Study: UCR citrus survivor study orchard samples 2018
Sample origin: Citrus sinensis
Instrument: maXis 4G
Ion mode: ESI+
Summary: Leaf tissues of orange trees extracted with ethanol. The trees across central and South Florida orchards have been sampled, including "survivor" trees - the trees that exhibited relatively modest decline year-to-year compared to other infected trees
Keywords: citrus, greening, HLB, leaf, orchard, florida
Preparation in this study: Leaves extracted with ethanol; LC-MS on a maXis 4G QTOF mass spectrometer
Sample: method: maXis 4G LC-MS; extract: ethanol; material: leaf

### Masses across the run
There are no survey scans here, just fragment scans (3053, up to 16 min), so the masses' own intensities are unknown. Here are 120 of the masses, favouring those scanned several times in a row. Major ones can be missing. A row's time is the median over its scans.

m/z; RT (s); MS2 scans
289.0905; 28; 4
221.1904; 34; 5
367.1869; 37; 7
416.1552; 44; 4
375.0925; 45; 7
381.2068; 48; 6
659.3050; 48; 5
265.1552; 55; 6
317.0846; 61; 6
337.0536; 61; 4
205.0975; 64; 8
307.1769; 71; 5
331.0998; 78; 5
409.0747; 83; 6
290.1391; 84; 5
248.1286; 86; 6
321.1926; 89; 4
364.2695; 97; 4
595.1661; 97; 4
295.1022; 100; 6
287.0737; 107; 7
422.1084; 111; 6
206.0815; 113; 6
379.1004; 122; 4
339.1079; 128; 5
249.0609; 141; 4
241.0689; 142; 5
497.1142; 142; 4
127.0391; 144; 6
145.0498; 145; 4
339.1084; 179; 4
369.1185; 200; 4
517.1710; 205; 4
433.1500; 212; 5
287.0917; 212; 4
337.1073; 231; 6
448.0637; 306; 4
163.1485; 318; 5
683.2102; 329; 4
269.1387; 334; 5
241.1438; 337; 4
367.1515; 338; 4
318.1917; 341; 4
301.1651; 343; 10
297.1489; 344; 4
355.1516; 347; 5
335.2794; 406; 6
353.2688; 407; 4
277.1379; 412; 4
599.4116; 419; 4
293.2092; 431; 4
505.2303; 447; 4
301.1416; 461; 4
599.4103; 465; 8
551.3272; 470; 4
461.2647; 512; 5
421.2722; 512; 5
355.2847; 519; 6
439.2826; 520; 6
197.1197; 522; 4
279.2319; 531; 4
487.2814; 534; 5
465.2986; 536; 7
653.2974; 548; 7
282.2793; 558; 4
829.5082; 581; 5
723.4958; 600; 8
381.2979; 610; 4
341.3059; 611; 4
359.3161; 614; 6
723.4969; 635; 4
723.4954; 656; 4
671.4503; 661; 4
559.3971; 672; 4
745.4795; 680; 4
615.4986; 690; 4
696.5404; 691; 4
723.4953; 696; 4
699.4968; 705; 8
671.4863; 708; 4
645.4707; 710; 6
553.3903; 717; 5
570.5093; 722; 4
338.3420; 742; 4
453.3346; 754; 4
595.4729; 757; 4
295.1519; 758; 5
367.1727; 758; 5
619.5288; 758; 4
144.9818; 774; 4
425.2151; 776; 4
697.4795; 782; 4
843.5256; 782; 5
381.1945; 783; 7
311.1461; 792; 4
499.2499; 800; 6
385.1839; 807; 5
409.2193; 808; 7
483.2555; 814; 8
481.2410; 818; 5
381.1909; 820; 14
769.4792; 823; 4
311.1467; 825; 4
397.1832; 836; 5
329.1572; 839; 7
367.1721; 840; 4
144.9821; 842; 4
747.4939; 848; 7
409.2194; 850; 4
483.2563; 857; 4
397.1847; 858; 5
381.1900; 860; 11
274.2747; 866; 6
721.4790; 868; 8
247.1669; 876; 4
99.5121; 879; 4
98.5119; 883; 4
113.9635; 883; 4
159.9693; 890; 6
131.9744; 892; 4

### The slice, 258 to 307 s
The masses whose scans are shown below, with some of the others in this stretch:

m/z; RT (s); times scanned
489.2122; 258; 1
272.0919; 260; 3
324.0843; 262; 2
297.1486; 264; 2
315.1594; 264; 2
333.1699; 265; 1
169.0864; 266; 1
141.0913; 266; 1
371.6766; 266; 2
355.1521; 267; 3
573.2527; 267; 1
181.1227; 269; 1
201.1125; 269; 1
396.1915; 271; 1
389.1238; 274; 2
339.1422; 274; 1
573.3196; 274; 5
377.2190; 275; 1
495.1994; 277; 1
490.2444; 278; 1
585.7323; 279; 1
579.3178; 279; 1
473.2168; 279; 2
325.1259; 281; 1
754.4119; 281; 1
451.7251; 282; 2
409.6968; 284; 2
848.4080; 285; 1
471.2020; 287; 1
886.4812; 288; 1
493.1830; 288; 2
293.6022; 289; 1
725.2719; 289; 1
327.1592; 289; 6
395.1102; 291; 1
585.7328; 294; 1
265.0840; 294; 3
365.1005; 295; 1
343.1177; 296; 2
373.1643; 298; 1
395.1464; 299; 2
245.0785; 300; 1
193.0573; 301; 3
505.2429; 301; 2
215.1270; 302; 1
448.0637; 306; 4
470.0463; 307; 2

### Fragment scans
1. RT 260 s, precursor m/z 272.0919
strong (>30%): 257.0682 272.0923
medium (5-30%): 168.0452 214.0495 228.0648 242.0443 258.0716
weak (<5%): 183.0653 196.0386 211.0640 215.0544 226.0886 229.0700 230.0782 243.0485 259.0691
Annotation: Ion C15H14NO4+, likely [M+H]+ of C15H13NO4; structure open. Estimated probability 0.99.
Peaks:
m/z 168.0452 C11H6NO+
m/z 214.0495 C12H8NO3+ (loss of C3H6O)
m/z 228.0648 C13H10NO3+ (loss of C2H4O)
m/z 242.0443 C13H8NO4+ (loss of C2H6)
m/z 257.0682 C14H11NO4+•
m/z 272.0923 C15H14NO4+ precursor

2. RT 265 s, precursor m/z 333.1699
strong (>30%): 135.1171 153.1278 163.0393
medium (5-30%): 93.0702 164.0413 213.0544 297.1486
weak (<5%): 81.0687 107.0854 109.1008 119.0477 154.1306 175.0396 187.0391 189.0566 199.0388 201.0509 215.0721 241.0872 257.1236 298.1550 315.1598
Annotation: Ion formula C19H25O5+; adduct and structure open. Estimated probability 1.00.
Peaks:
m/z 93.0702 C7H9+
m/z 107.0854 C8H11+
m/z 135.1171 C10H15+
m/z 153.1278 C10H17O+
m/z 163.0393 C9H7O3+
m/z 297.1486 C19H21O3+ (loss of 2 H2O)

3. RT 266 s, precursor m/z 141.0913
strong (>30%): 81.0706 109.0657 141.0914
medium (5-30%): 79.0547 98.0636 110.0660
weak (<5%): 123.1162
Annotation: Ion formula C8H13O2+; adduct and structure open. A better scan would help confirm this.

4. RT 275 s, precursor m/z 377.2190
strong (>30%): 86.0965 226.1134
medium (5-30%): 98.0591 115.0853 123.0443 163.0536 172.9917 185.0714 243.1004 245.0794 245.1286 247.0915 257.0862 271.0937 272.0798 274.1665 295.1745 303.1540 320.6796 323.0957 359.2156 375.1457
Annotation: Low-mass fragments fit 123.0443 C7H7O2+, 86.0965 C5H12N+. Often a marker: 86.0965 (leucine or isoleucine immonium); isomers are possible. No confident formula. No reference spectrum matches.

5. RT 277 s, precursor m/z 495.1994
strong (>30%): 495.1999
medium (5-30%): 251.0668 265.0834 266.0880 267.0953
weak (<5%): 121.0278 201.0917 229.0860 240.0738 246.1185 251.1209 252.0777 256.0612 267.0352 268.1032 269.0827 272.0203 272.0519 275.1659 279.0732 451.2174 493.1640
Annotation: Ion formula C26H32NaO8+; adduct and structure open. Estimated probability 0.90.
Peaks:
m/z 201.0917 C13H13O2+
m/z 229.0860 C14H13O3+
m/z 251.0668 C14H12NaO3+
m/z 265.0834 C15H14NaO3+
m/z 495.1999 C26H32NaO8+ precursor

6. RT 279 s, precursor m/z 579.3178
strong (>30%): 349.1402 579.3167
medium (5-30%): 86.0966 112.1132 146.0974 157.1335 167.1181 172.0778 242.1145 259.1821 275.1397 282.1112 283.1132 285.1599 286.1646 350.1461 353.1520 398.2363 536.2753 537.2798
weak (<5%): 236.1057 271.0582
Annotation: Low-mass fragments fit 167.1181 C9H15N2O+, 157.1335 C8H17N2O+, 86.0966 C5H12N+. Often a marker: 86.0966 (leucine or isoleucine immonium); isomers are possible. No confident formula. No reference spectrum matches.

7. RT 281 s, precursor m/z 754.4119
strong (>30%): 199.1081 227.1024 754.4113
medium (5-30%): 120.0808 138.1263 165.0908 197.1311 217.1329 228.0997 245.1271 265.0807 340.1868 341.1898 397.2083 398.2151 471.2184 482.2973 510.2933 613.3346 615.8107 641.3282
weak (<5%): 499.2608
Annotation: Low-mass fragments fit 120.0808 C8H10N+. No confident formula. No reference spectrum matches.

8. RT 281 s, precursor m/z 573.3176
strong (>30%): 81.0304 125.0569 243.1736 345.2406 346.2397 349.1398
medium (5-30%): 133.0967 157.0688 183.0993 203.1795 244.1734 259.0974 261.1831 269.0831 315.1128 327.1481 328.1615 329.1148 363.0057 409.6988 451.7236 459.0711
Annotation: Tentative composition C34H46NaO6+. Estimated probability 0.57.
Peaks:
m/z 81.0304 C3H6NaO+
m/z 125.0569 C5H10NaO2+
m/z 183.0993 C8H16NaO3+
m/z 203.1795 C15H23+
m/z 243.1736 C17H23O+
m/z 261.1831 C15H26NaO2+
m/z 329.1148 C20H18NaO3+
m/z 349.1398 C20H22NaO4+

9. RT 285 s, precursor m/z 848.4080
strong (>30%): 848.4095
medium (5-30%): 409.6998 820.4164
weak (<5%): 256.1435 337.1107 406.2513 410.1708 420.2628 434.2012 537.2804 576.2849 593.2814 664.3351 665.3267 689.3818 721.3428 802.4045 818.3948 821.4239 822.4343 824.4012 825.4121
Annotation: Precursor loses CH2O to 818.3948. No confident formula. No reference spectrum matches.

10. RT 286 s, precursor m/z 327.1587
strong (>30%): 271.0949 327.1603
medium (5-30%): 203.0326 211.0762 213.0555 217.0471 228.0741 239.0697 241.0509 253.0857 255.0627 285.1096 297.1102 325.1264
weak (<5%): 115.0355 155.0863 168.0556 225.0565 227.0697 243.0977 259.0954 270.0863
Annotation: Tentative composition C20H23O4+. A better scan would help confirm this.

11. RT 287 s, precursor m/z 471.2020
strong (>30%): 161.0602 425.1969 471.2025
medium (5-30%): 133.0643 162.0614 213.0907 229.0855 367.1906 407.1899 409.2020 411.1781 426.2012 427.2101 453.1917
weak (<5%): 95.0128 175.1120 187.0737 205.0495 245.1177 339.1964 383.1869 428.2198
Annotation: Tentative: Limonin (C26H30O8, [M+H]+), CC1(C)OC2CC(=O)OCC23C1CC(=O)C1(C)C3CCC2(C)C(c3ccoc3)OC(=O)C3OC321, or a close isomer.
Peaks:
m/z 95.0128 C5H3O2+
m/z 133.0643 C9H9O+
m/z 161.0602 C10H9O2+
m/z 205.0495 C11H9O4+
m/z 213.0907 C14H13O2+
m/z 339.1964 C22H27O3+
m/z 367.1906 C23H27O4+
m/z 409.2020 C25H29O5+ (loss of CH2O3)
m/z 411.1781 C24H27O6+ (loss of C2H4O2)
m/z 425.1969 C25H29O6+ (loss of CH2O2)
m/z 427.2101 C25H31O6+ (loss of CO2)
m/z 453.1917 C26H29O7+ (loss of H2O)
m/z 471.2025 C26H31O8+ precursor

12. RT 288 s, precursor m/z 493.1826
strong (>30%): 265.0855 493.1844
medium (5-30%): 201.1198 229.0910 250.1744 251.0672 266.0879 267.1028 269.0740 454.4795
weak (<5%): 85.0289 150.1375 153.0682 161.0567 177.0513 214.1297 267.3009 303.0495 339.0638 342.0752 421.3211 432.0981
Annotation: Comes out with scan 11, and the two masses fit one molecule, C26H30O8, as [M+H]+ there and [M+Na]+ here. That would make the ion C26H30NaO8+.
Peaks:
m/z 85.0289 C4H5O2+
m/z 161.0567 C8H10NaO2+
m/z 177.0513 C8H10NaO3+
m/z 229.0910 C7H17O8+
m/z 251.0672 C14H12NaO3+
m/z 265.0855 C17H13O3+
m/z 303.0495 C15H11O7+
m/z 493.1844 C26H30NaO8+ precursor
Possible structures for C26H30O8 [M+Na]+ (probability):
0.10 bis(2,4-dimethoxyphenyl)-(3,4,5-trimethoxyphenyl)methanol, COc1ccc(C(O)(c2cc(OC)c(OC)c(OC)c2)c2ccc(OC)cc2OC)c(OC)c1
0.90 something else

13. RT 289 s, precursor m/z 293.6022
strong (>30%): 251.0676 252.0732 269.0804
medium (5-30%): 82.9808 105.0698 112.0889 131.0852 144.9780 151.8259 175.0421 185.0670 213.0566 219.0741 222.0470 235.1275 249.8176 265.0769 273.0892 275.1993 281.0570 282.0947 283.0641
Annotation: No confident formula. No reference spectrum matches.

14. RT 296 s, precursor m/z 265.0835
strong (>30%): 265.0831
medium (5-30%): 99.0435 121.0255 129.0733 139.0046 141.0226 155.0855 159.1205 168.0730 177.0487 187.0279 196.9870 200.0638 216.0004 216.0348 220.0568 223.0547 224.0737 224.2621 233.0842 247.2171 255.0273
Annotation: Ion formula C15H14NaO3+; adduct and structure open. This ion alone may not settle the call.

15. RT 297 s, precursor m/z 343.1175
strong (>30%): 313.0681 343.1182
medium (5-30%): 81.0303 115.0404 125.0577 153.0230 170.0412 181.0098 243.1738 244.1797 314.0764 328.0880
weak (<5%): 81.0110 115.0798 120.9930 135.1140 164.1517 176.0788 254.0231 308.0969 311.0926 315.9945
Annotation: Tentative composition C19H19O6+.

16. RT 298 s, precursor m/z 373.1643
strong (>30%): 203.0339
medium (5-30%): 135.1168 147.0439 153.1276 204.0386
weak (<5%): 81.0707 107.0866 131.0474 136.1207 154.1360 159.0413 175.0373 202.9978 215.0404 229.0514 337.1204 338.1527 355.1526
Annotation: [M+H]+ of C21H24O6, probably 6',7'-Dihydroxybergamottin, CC(=CCOc1c2ccoc2cc2oc(=O)ccc12)CCC(O)C(C)(C)O. Estimated probability 0.72. Class: Coumarins and derivatives.
Peaks:
m/z 135.1168 C10H15+
m/z 147.0439 C9H7O2+
m/z 153.1276 C10H17O+
m/z 203.0339 C11H7O4+ (piece *Oc1c2ccoc2cc2oc(=O)ccc12)
Possible structures for C21H24O6 [M+H]+ (probability):
0.72 6',7'-Dihydroxybergamottin, CC(=CCOc1c2ccoc2cc2oc(=O)ccc12)CCC(O)C(C)(C)O
0.03 CC(=CCOc1c2occc2cc2ccc(=O)oc12)CCC(O)C(C)(C)O
0.03 CC(=CCOc1cc(=O)oc2cc3occc3cc12)CCC(O)C(C)(C)O
0.22 something else

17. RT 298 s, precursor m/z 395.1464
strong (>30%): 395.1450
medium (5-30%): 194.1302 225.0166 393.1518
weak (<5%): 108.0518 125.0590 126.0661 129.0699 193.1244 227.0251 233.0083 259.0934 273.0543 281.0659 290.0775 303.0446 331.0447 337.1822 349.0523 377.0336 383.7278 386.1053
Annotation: Elutes with scan 16, and the two masses fit one molecule, C21H24O6, as [M+H]+ there and [M+Na]+ here. The ion is then C21H24NaO6+.

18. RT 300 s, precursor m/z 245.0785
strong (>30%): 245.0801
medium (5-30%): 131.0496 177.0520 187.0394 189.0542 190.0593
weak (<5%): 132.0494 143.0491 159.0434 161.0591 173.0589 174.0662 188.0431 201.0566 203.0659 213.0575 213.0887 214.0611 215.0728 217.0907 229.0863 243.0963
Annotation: Ranked ion formulas (unconfirmed): C12H14NaO4+, score 0.15. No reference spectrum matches.

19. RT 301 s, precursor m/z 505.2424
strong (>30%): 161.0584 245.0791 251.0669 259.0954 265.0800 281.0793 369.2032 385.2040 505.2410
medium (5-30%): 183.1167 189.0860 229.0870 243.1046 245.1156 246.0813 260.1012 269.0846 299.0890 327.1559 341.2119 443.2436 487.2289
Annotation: Ion formula C27H37O9+; adduct and structure open. A better scan would help confirm this.

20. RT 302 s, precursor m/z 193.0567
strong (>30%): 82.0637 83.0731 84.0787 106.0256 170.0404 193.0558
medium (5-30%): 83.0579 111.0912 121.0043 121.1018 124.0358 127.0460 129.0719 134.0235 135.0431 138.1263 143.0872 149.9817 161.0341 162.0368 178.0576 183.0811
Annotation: No confident formula. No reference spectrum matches.

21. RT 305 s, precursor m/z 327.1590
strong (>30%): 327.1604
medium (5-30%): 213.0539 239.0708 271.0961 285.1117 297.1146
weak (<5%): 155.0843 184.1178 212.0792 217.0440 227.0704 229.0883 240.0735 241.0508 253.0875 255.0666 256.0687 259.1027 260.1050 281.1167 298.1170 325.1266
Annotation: Ion C20H23O4+, likely [M+H]+ of C20H22O4; structure open. A better scan would help confirm this. Estimated probability 0.83.
Peaks:
m/z 213.0539 C13H9O3+
m/z 227.0704 C14H11O3+
m/z 239.0708 C15H11O3+ (loss of C5H12O)
m/z 260.1050 C15H16O4+•
m/z 271.0961 C16H15O4+ (loss of C4H8)
m/z 281.1167 C18H17O3+ (loss of C2H6O)
m/z 285.1117 C17H17O4+ (loss of C3H6)
m/z 327.1604 C20H23O4+ precursor
Possible structures for C20H22O4 [M+H]+ (probability):
0.26 Dentatin, C=CC(C)(C)c1c2c(c(OC)c3ccc(=O)oc13)C=CC(C)(C)O2
0.06 C=CCc1cc(O)c(O)c(-c2cc(CC=C)cc(OC)c2OC)c1
0.05 CC=CCc1c(C=Cc2ccc(O)c(OC)c2)cc(O)cc1OC
0.63 something else

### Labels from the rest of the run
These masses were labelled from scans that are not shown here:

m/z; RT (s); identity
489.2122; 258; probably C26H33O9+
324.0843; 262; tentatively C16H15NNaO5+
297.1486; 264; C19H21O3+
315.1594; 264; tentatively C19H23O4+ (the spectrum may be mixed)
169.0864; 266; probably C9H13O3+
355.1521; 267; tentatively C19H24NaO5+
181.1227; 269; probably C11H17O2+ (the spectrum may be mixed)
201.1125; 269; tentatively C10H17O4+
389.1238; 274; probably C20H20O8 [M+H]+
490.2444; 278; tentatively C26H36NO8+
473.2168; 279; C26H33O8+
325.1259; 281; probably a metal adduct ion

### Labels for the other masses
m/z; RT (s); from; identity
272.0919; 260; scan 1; probably C15H13NO4 [M+H]+
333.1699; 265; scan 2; C19H25O5+
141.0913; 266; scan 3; probably C8H13O2+
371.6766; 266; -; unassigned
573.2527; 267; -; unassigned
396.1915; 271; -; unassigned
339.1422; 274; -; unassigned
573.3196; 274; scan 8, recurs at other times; tentatively C34H46NaO6+ (perhaps background, or a peak's tail)
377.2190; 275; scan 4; unassigned
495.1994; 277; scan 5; C26H32NaO8+
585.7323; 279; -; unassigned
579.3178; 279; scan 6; unassigned
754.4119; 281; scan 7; unassigned
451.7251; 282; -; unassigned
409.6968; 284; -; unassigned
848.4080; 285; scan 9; unassigned
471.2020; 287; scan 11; tentatively Limonin or an isomer, C26H30O8 [M+H]+
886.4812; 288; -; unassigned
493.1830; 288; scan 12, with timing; probably [M+Na]+ of the molecule that gives 471.2020 (tentatively Limonin or an isomer)
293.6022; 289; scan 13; unassigned
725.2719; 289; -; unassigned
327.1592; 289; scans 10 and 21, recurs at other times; probably C20H22O4 [M+H]+ (perhaps background, or a peak's tail)
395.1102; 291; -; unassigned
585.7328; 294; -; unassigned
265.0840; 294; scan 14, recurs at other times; probably C15H14NaO3+ (perhaps background, or a peak's tail)
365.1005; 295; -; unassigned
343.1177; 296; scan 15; tentatively C19H19O6+
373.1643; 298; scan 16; likely 6',7'-Dihydroxybergamottin, C21H24O6 [M+H]+
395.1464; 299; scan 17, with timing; probably [M+Na]+ of the molecule that gives 373.1643 (likely 6',7'-Dihydroxybergamottin)
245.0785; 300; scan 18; unassigned
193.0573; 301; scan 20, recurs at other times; unassigned (perhaps background, or a peak's tail)
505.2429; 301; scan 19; probably C27H37O9+
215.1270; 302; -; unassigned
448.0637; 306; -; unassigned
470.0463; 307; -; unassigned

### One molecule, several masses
- At 287 s, 2 masses probably come from one molecule, tentatively Limonin or an isomer (C26H30O8): 471.2020 [M+H]+ and 493.1830 [M+Na]+.
- At 298 s, 2 masses probably come from one molecule, likely 6',7'-Dihydroxybergamottin (C21H24O6): 373.1643 [M+H]+ and 395.1464 [M+Na]+.